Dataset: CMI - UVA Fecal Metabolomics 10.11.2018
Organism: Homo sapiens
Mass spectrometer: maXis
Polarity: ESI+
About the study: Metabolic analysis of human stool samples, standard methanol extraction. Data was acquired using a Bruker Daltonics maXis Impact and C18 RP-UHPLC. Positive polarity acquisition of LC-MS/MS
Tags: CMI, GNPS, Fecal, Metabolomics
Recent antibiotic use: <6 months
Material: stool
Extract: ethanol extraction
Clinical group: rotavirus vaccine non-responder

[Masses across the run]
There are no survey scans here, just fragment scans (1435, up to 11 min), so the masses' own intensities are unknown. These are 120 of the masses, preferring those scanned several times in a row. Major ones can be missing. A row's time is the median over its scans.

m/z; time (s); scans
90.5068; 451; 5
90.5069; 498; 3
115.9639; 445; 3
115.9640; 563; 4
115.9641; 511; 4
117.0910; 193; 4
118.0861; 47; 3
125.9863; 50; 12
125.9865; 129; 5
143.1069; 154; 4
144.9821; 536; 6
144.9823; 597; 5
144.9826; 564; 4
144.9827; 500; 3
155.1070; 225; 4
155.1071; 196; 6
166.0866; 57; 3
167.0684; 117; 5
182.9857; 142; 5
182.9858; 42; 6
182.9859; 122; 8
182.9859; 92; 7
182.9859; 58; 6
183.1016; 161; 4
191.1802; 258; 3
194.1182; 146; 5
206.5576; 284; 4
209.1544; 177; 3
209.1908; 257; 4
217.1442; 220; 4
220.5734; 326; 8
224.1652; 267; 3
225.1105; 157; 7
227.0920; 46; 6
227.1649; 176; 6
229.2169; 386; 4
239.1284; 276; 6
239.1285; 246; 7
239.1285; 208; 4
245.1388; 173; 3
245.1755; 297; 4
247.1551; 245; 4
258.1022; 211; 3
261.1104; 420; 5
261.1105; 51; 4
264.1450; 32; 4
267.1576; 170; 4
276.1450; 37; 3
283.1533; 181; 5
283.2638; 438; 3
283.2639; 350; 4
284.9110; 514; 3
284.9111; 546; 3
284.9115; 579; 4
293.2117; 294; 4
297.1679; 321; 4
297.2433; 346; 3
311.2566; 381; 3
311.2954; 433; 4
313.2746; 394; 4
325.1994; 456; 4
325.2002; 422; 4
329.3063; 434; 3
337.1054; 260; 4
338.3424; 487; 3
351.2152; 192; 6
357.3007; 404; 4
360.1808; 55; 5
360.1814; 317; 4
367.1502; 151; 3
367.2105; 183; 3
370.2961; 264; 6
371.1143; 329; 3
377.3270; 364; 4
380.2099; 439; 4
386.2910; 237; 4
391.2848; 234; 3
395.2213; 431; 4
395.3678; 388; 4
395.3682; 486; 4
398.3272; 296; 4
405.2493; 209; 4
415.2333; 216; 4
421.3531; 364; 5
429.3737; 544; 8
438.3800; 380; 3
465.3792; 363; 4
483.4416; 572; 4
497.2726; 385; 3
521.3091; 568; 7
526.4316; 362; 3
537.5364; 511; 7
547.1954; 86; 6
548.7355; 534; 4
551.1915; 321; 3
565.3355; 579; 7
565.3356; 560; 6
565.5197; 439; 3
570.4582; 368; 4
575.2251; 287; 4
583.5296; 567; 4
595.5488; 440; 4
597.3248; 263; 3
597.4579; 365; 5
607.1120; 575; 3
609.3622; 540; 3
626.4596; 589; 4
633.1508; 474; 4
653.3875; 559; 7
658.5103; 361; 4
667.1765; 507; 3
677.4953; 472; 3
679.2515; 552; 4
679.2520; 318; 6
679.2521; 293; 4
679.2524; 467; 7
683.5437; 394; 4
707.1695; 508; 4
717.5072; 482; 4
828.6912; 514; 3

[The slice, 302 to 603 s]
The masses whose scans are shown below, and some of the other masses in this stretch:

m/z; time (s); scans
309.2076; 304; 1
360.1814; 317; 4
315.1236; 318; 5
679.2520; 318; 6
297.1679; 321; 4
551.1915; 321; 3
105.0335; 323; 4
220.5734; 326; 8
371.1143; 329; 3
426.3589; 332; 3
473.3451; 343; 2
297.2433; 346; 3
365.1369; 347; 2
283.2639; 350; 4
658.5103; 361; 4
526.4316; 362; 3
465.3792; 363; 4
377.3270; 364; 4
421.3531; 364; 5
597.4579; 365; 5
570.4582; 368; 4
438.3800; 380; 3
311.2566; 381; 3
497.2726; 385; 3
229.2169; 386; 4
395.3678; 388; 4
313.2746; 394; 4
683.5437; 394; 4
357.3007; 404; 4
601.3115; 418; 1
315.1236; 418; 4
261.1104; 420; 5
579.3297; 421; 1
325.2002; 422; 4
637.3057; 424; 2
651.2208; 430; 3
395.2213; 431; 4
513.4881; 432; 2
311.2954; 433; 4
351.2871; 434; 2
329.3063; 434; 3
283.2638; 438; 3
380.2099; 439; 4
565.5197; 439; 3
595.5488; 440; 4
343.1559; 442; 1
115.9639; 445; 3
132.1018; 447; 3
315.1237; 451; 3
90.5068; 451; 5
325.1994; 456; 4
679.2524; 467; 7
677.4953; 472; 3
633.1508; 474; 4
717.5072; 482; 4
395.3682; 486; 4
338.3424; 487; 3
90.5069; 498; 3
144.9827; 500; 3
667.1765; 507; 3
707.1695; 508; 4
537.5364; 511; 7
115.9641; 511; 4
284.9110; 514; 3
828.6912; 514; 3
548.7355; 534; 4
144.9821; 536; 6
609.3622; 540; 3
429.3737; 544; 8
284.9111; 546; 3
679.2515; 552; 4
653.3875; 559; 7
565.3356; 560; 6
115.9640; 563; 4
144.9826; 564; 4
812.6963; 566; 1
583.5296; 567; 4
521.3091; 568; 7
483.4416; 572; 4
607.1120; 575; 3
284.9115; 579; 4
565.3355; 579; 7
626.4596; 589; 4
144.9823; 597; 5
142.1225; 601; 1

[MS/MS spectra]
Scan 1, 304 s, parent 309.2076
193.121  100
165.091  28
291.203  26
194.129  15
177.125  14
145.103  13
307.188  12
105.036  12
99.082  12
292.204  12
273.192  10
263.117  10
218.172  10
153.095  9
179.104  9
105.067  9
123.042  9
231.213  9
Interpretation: Ion formula C18H29O4+; adduct and structure open. A better scan would help confirm this.

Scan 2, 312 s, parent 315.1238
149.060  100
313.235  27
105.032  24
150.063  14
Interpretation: Likely Diethylene glycol dibenzoate, O=C(OCCOCCOC(=O)c1ccccc1)c1ccccc1 (C18H18O5, [M+H]+). A better scan would help confirm this.
Fragment ions:
105.032: C7H5O+ benzoyl
149.060: C9H9O2+ (piece *CCOC(=O)c1ccccc1)
Ranked candidates for C18H18O5 [M+H]+:
Diethylene glycol dibenzoate, O=C(OCCOCCOC(=O)c1ccccc1)c1ccccc1, p=87%
not listed, p=13%

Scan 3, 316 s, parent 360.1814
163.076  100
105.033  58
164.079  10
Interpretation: Likely Di(propylene glycol) dibenzoate, CC(COCC(C)OC(=O)c1ccccc1)OC(=O)c1ccccc1 or a close isomer (C20H22O5, [M+NH4]+). Likely class: Benzene and substituted derivatives.
Fragment ions:
105.033: C7H5O+
163.076: C10H11O2+
Ranked candidates for C20H22O5 [M+NH4]+:
Di(propylene glycol) dibenzoate, CC(COCC(C)OC(=O)c1ccccc1)OC(=O)c1ccccc1, p=31%
2-(2-benzoyloxypropoxy)propyl benzoate, CC(COC(=O)c1ccccc1)OCC(C)OC(=O)c1ccccc1, p=14%
2-(1-benzoyloxypropan-2-yloxy)propyl benzoate, CC(COC(=O)c1ccccc1)OC(C)COC(=O)c1ccccc1, p=6%
3-(3-benzoyloxypropoxy)propyl benzoate, O=C(OCCCOCCCOC(=O)c1ccccc1)c1ccccc1, p=4%
not listed, p=45%

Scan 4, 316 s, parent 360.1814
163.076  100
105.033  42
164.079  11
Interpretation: Likely Di(propylene glycol) dibenzoate, CC(COCC(C)OC(=O)c1ccccc1)OC(=O)c1ccccc1 or a close isomer (C20H22O5, [M+NH4]+). Likely class: Benzene and substituted derivatives.
Fragment ions:
105.033: C7H5O+
163.076: C10H11O2+
Ranked candidates for C20H22O5 [M+NH4]+:
Di(propylene glycol) dibenzoate, CC(COCC(C)OC(=O)c1ccccc1)OC(=O)c1ccccc1, p=31%
2-(2-benzoyloxypropoxy)propyl benzoate, CC(COC(=O)c1ccccc1)OCC(C)OC(=O)c1ccccc1, p=14%
2-(1-benzoyloxypropan-2-yloxy)propyl benzoate, CC(COC(=O)c1ccccc1)OC(C)COC(=O)c1ccccc1, p=6%
3-(3-benzoyloxypropoxy)propyl benzoate, O=C(OCCCOCCCOC(=O)c1ccccc1)c1ccccc1, p=4%
not listed, p=45%

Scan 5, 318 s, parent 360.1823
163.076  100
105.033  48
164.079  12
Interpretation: Likely Di(propylene glycol) dibenzoate, CC(COCC(C)OC(=O)c1ccccc1)OC(=O)c1ccccc1 or a close isomer (C20H22O5, [M+NH4]+). Likely class: Benzene and substituted derivatives.
Fragment ions:
105.033: C7H5O+
163.076: C10H11O2+
Ranked candidates for C20H22O5 [M+NH4]+:
Di(propylene glycol) dibenzoate, CC(COCC(C)OC(=O)c1ccccc1)OC(=O)c1ccccc1, p=31%
2-(2-benzoyloxypropoxy)propyl benzoate, CC(COC(=O)c1ccccc1)OCC(C)OC(=O)c1ccccc1, p=14%
2-(1-benzoyloxypropan-2-yloxy)propyl benzoate, CC(COC(=O)c1ccccc1)OC(C)COC(=O)c1ccccc1, p=6%
3-(3-benzoyloxypropoxy)propyl benzoate, O=C(OCCCOCCCOC(=O)c1ccccc1)c1ccccc1, p=4%
not listed, p=45%

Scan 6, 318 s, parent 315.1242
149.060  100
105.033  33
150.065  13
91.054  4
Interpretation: Likely Diethylene glycol dibenzoate, O=C(OCCOCCOC(=O)c1ccccc1)c1ccccc1 (C18H18O5, [M+H]+).
Fragment ions:
91.054: C7H7+
105.033: C7H5O+ benzoyl
149.060: C9H9O2+ (piece *CCOC(=O)c1ccccc1)
Ranked candidates for C18H18O5 [M+H]+:
Diethylene glycol dibenzoate, O=C(OCCOCCOC(=O)c1ccccc1)c1ccccc1, p=82%
not listed, p=18%

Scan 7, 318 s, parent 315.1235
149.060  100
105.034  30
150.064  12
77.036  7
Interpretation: Likely Diethylene glycol dibenzoate, O=C(OCCOCCOC(=O)c1ccccc1)c1ccccc1 (C18H18O5, [M+H]+). A better scan would help confirm this.
Fragment ions:
105.034: C7H5O+ benzoyl
149.060: C9H9O2+ (piece *CCOC(=O)c1ccccc1)
Ranked candidates for C18H18O5 [M+H]+:
Diethylene glycol dibenzoate, O=C(OCCOCCOC(=O)c1ccccc1)c1ccccc1, p=85%
not listed, p=15%

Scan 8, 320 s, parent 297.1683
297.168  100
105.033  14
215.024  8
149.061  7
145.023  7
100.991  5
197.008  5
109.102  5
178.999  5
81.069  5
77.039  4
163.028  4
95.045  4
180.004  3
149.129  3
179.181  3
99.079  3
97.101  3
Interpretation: Fragments with one fitting formula: 109.102 C8H13+, 97.101 C7H13+, 77.039 C6H5+.

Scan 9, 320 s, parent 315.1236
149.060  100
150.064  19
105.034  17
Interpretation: Likely Diethylene glycol dibenzoate, O=C(OCCOCCOC(=O)c1ccccc1)c1ccccc1 (C18H18O5, [M+H]+).
Fragment ions:
105.034: C7H5O+ benzoyl
149.060: C9H9O2+ (piece *CCOC(=O)c1ccccc1)
Ranked candidates for C18H18O5 [M+H]+:
Diethylene glycol dibenzoate, O=C(OCCOCCOC(=O)c1ccccc1)c1ccccc1, p=82%
not listed, p=18%

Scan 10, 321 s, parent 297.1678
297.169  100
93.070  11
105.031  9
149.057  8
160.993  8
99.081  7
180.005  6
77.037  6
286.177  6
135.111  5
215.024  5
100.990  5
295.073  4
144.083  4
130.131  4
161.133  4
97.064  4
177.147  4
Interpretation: Fragments with one fitting formula: 161.133 C12H17+, 93.070 C7H9+.

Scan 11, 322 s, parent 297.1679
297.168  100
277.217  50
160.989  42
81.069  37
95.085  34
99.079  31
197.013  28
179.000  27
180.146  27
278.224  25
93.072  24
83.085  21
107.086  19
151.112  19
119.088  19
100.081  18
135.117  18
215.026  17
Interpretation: Ion formula probably C16H25O5+. This spectrum alone may not be enough to confirm it. Some main peaks are unassigned, so the spectrum may be mixed.

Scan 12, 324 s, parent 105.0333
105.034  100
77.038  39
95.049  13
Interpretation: Ion formula C7H5O+; adduct and structure open. A better scan would help confirm this.
Fragment ions:
77.038: C6H5+ loss of CO
105.034: C7H5O+ precursor
Ranked candidates for C7H4O [M+H]+:
bicyclo[3.1.0]hexa-1,3,5-triene-2-carbaldehyde, O=Cc1ccc2cc1-2, p=11%
bicyclo[2.2.1]hepta-1(6),3,5-trien-2-one, O=C1C=C2C=C=C1C2, p=6%
hept-1-en-3,5-diyn-1-one, CC#CC#CC=C=O, p=5%
not listed, p=78%

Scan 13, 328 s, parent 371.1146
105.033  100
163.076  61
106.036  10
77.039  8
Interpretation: Fragments with one fitting formula: 77.039 C6H5+.

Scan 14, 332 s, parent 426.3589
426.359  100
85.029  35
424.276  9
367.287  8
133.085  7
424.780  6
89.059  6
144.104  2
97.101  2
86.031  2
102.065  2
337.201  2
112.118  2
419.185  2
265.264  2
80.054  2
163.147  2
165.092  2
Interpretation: Ion formula C25H48NO4+; adduct and structure open. A better scan would help confirm this.
Fragment ions:
85.029: C4H5O2+
97.101: C7H13+
163.147: C12H19+
165.092: C10H13O2+
426.359: C25H48NO4+ precursor

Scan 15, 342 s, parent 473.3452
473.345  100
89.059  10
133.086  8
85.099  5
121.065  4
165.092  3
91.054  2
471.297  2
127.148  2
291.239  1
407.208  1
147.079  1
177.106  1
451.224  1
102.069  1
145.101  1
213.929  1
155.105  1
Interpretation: Ion formula probably C24H50NaO7+. A better scan would help confirm this.
Fragment ions:
91.054: C7H7+
121.065: C8H9O+
127.148: C9H19+
145.101: C11H13+
147.079: C10H11O+
155.105: C7H16NaO2+
473.345: C24H50NaO7+ precursor
Ranked candidates for C24H50O7 [M+Na]+:
Hexaethylene glycol monododecyl ether, CCCCCCCCCCCCOCCOCCOCCOCCOCCOCCO, p=24%
not listed, p=76%

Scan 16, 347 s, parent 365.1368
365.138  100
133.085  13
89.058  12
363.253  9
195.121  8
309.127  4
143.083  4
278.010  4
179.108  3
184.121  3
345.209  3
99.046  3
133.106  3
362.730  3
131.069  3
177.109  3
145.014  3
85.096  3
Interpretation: Ion formula C20H22NaO5+; adduct and structure open. Another ion of the same compound would help confirm this.

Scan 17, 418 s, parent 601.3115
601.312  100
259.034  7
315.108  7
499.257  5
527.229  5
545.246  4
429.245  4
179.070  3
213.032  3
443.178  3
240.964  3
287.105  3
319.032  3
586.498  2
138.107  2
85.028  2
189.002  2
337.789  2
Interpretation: Ion formula probably C28H51NaO10P+. Another ion of the same compound would help confirm this.
Fragment ions:
85.028: C4H5O2+
179.070: C10H11O3+
189.002: C6H5O7+
259.034: C8H13NaO6P+
443.178: C19H33NaO8P+
545.246: C24H43NaO10P+ loss of C4H8
601.312: C28H51NaO10P+ precursor

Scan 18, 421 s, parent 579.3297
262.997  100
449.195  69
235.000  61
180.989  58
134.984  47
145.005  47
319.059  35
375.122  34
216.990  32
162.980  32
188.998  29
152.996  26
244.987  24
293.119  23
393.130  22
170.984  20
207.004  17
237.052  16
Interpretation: Ion formula probably C28H52O10P+.
Fragment ions:
134.984: C3H4O4P+
145.005: C5H6O3P+
152.996: C3H6O5P+
162.980: C4H4O5P+
170.984: C6H4O4P+
180.989: C4H6O6P+
207.004: C6H8O6P+
216.990: C7H6O6P+
235.000: C7H8O7P+
237.052: C8H14O6P+
293.119: C19H17O3+
393.130: C16H26O9P+
449.195: C20H34O9P+

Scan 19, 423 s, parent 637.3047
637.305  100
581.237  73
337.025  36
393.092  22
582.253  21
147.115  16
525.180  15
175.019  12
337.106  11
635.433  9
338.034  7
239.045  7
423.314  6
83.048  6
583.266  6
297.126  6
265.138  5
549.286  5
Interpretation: [M+Na]+ of C23H46N6O13; a weak lead is Neomycin, NCC1OC(OC2C(CO)OC(OC3C(O)C(N)CC(N)C3OC3OC(CN)C(O)C(O)C3N)C2O)C(N)C(O)C1O or something close to it. Likely class: Organooxygen compounds.
Fragment ions:
83.048: C3H8NaO+
239.045: C13H7N2O3+
525.180: C15H30N6NaO13+
581.237: C19H38N6NaO13+ loss of C4H8
637.305: C23H46N6NaO13+ precursor

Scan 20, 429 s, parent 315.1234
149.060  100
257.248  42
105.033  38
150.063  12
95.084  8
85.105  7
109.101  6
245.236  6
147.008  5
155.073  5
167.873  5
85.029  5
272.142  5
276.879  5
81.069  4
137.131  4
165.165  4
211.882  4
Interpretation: Likely Diethylene glycol dibenzoate, O=C(OCCOCCOC(=O)c1ccccc1)c1ccccc1 or a close isomer (C18H18O5, [M+H]+).
Fragment ions:
81.069: C6H9+
85.029: C4H5O2+
105.033: C7H5O+
109.101: C8H13+
149.060: C9H9O2+
Ranked candidates for C18H18O5 [M+H]+:
Diethylene glycol dibenzoate, O=C(OCCOCCOC(=O)c1ccccc1)c1ccccc1, p=43%
not listed, p=57%

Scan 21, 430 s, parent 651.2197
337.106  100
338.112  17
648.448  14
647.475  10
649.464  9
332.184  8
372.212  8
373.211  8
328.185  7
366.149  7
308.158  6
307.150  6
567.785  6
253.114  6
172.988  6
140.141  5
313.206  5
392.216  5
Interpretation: Ion formula C36H36NaO10+; adduct and structure open. A better scan would help confirm this.

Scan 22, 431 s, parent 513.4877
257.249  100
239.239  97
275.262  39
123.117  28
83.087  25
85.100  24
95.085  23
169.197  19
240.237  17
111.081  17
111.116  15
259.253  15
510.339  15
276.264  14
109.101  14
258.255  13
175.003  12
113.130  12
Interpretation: Ion formula probably C32H65O4+.
Fragment ions:
83.087: C6H11+
95.085: C7H11+
109.101: C8H13+
111.081: C7H11O+
111.116: C8H15+
123.117: C9H15+
239.239: C16H31O+
257.249: C16H33O2+

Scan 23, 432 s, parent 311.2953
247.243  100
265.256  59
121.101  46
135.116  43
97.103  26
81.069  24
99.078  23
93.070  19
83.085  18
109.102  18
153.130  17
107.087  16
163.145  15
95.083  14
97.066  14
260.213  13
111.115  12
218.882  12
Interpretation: Likely the lipid FA 18:1 ethyl ester (C20H38O2, [M+H]+).

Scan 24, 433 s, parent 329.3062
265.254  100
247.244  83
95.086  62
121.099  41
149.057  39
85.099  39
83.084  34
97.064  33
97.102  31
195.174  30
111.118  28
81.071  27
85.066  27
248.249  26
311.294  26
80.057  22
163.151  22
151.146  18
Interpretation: Ion formula C20H41O3+; adduct and structure open.

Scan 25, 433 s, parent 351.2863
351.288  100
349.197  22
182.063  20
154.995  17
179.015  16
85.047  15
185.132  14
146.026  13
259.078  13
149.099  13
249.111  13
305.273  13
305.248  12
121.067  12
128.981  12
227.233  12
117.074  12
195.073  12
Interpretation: Ion formula C20H40NaO3+; adduct and structure open. Another ion of the same compound would help confirm this. Some main peaks are unassigned, so the spectrum may be mixed.

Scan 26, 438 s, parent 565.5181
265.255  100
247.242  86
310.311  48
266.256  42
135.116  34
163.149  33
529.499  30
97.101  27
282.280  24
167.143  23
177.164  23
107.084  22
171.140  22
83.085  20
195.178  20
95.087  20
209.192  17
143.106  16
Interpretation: Ion formula probably C36H69O4+. Likely class: Fatty Acyls.
Fragment ions:
83.085: C6H11+
97.101: C7H13+
107.084: C8H11+
135.116: C10H15+
143.106: C8H15O2+
163.149: C12H19+
167.143: C11H19O+
177.164: C13H21+
247.242: C18H31+
265.255: C18H33O+
529.499: C36H65O2+ loss of 2 H2O

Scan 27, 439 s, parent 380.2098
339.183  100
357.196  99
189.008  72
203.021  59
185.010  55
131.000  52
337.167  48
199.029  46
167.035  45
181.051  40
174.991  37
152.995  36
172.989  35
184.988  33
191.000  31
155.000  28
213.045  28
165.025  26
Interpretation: Likely metal adduct ion.

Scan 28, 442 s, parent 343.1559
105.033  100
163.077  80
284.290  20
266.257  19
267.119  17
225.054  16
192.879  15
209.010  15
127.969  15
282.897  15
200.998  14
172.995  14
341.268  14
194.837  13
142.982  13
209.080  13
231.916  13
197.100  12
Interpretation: Likely Di(propylene glycol) dibenzoate, CC(COCC(C)OC(=O)c1ccccc1)OC(=O)c1ccccc1 or a close isomer (C20H22O5, [M+H]+). Some main peaks are unassigned, so the spectrum may be mixed.

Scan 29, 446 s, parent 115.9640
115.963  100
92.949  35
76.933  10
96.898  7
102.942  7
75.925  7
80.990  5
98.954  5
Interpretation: Likely inorganic or metal-containing ion.

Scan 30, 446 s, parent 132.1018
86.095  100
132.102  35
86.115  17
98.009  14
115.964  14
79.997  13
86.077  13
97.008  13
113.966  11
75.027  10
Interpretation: Ion formula C6H14NO2+; adduct and structure open. A better scan would help confirm this.

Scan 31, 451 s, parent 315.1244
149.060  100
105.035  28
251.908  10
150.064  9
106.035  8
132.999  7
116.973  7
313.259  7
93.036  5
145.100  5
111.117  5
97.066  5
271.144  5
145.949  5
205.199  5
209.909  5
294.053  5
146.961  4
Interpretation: Likely Diethylene glycol dibenzoate, O=C(OCCOCCOC(=O)c1ccccc1)c1ccccc1 or a close isomer (C18H18O5, [M+H]+).
Fragment ions:
97.066: C6H9O+
105.035: C7H5O+
149.060: C9H9O2+
Ranked candidates for C18H18O5 [M+H]+:
Diethylene glycol dibenzoate, O=C(OCCOCCOC(=O)c1ccccc1)c1ccccc1, p=42%
not listed, p=58%

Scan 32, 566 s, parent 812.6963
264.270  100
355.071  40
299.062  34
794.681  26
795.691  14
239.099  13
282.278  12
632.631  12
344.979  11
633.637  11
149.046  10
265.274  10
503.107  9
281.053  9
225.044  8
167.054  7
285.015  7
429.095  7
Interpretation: Likely siloxane background ion.

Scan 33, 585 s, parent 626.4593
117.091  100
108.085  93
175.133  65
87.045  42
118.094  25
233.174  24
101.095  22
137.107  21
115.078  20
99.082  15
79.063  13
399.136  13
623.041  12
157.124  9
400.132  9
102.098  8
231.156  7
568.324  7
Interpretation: Fragments with one fitting formula: 137.107 C8H13N2+, 99.082 C6H11O+, 87.045 C4H7O2+.

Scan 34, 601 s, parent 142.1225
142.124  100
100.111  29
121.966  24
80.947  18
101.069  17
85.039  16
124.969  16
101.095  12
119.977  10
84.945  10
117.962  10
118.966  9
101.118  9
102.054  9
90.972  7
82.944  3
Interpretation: Ion formula probably C8H16NO+.

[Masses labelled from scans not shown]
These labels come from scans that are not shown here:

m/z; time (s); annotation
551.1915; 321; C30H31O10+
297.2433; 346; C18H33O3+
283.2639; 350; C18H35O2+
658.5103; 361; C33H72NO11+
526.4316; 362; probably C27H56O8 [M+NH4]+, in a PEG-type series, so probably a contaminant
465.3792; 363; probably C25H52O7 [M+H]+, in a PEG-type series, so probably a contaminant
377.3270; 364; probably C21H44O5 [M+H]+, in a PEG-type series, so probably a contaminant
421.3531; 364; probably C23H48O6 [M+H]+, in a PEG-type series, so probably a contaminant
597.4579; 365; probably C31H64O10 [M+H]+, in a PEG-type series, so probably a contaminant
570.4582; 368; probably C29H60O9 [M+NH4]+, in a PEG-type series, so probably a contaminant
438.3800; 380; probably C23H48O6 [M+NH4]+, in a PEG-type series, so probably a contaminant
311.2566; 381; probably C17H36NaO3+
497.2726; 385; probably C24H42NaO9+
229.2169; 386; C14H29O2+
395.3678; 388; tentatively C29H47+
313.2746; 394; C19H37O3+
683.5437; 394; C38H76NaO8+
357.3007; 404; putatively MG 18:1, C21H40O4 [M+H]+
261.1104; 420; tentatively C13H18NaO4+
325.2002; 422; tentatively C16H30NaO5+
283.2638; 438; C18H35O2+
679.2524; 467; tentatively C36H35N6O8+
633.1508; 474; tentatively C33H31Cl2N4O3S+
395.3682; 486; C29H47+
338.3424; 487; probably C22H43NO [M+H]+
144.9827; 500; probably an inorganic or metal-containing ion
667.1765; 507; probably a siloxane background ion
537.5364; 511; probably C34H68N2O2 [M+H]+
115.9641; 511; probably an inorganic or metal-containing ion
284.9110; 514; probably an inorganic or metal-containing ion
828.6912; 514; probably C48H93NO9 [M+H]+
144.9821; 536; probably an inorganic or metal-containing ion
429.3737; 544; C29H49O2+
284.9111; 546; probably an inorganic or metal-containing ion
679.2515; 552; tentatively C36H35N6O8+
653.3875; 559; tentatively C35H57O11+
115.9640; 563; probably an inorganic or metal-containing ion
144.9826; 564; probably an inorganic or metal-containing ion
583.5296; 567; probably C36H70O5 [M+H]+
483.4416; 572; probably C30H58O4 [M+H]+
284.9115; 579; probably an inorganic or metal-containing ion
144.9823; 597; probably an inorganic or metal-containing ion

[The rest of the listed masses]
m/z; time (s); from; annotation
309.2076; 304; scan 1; probably C18H29O4+
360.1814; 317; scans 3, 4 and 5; likely Di(propylene glycol) dibenzoate or an isomer, C20H22O5 [M+NH4]+, usually a lab contaminant
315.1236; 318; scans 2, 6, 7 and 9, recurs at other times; likely Diethylene glycol dibenzoate, C18H18O5 [M+H]+, usually a lab contaminant (perhaps background, or a peak's tail)
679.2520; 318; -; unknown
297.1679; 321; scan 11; tentatively C16H25O5+ (the spectrum may be mixed)
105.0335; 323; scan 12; probably C7H5O+
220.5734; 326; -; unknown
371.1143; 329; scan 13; unknown
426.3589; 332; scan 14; probably C25H48NO4+
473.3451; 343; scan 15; tentatively C24H50NaO7+
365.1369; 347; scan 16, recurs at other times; probably C20H22NaO5+ (perhaps background, or a peak's tail)
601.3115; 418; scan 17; tentatively C28H51NaO10P+
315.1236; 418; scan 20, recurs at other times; likely Diethylene glycol dibenzoate or an isomer, C18H18O5 [M+H]+, usually a lab contaminant (perhaps background, or a peak's tail)
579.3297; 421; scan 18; tentatively C28H52O10P+
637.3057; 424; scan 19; tentatively Neomycin or an isomer, C23H46N6O13 [M+Na]+
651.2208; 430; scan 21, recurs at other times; probably C36H36NaO10+ (perhaps background, or a peak's tail)
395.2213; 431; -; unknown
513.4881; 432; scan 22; tentatively C32H65O4+
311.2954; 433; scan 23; likely FA 18:1 ethyl ester, C20H38O2 [M+H]+
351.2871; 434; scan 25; probably C20H40NaO3+ (the spectrum may be mixed)
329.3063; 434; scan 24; probably C20H41O3+
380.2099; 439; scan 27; probably a metal adduct ion
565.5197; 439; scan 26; tentatively C36H69O4+
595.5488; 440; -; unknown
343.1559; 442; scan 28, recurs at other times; likely Di(propylene glycol) dibenzoate or an isomer, C20H22O5 [M+H]+ (the spectrum may be mixed), usually a lab contaminant (perhaps background, or a peak's tail)
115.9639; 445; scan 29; probably an inorganic or metal-containing ion
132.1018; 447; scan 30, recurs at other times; probably C6H14NO2+ (perhaps background, or a peak's tail)
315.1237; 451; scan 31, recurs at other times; likely Diethylene glycol dibenzoate or an isomer, C18H18O5 [M+H]+, usually a lab contaminant (perhaps background, or a peak's tail)
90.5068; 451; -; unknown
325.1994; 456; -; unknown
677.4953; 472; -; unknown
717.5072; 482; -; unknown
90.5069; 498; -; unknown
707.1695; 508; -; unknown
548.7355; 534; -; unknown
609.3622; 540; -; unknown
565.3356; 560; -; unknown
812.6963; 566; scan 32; probably a siloxane background ion
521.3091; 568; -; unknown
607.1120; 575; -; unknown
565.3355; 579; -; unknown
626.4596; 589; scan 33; unknown
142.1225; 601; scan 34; tentatively C8H16NO+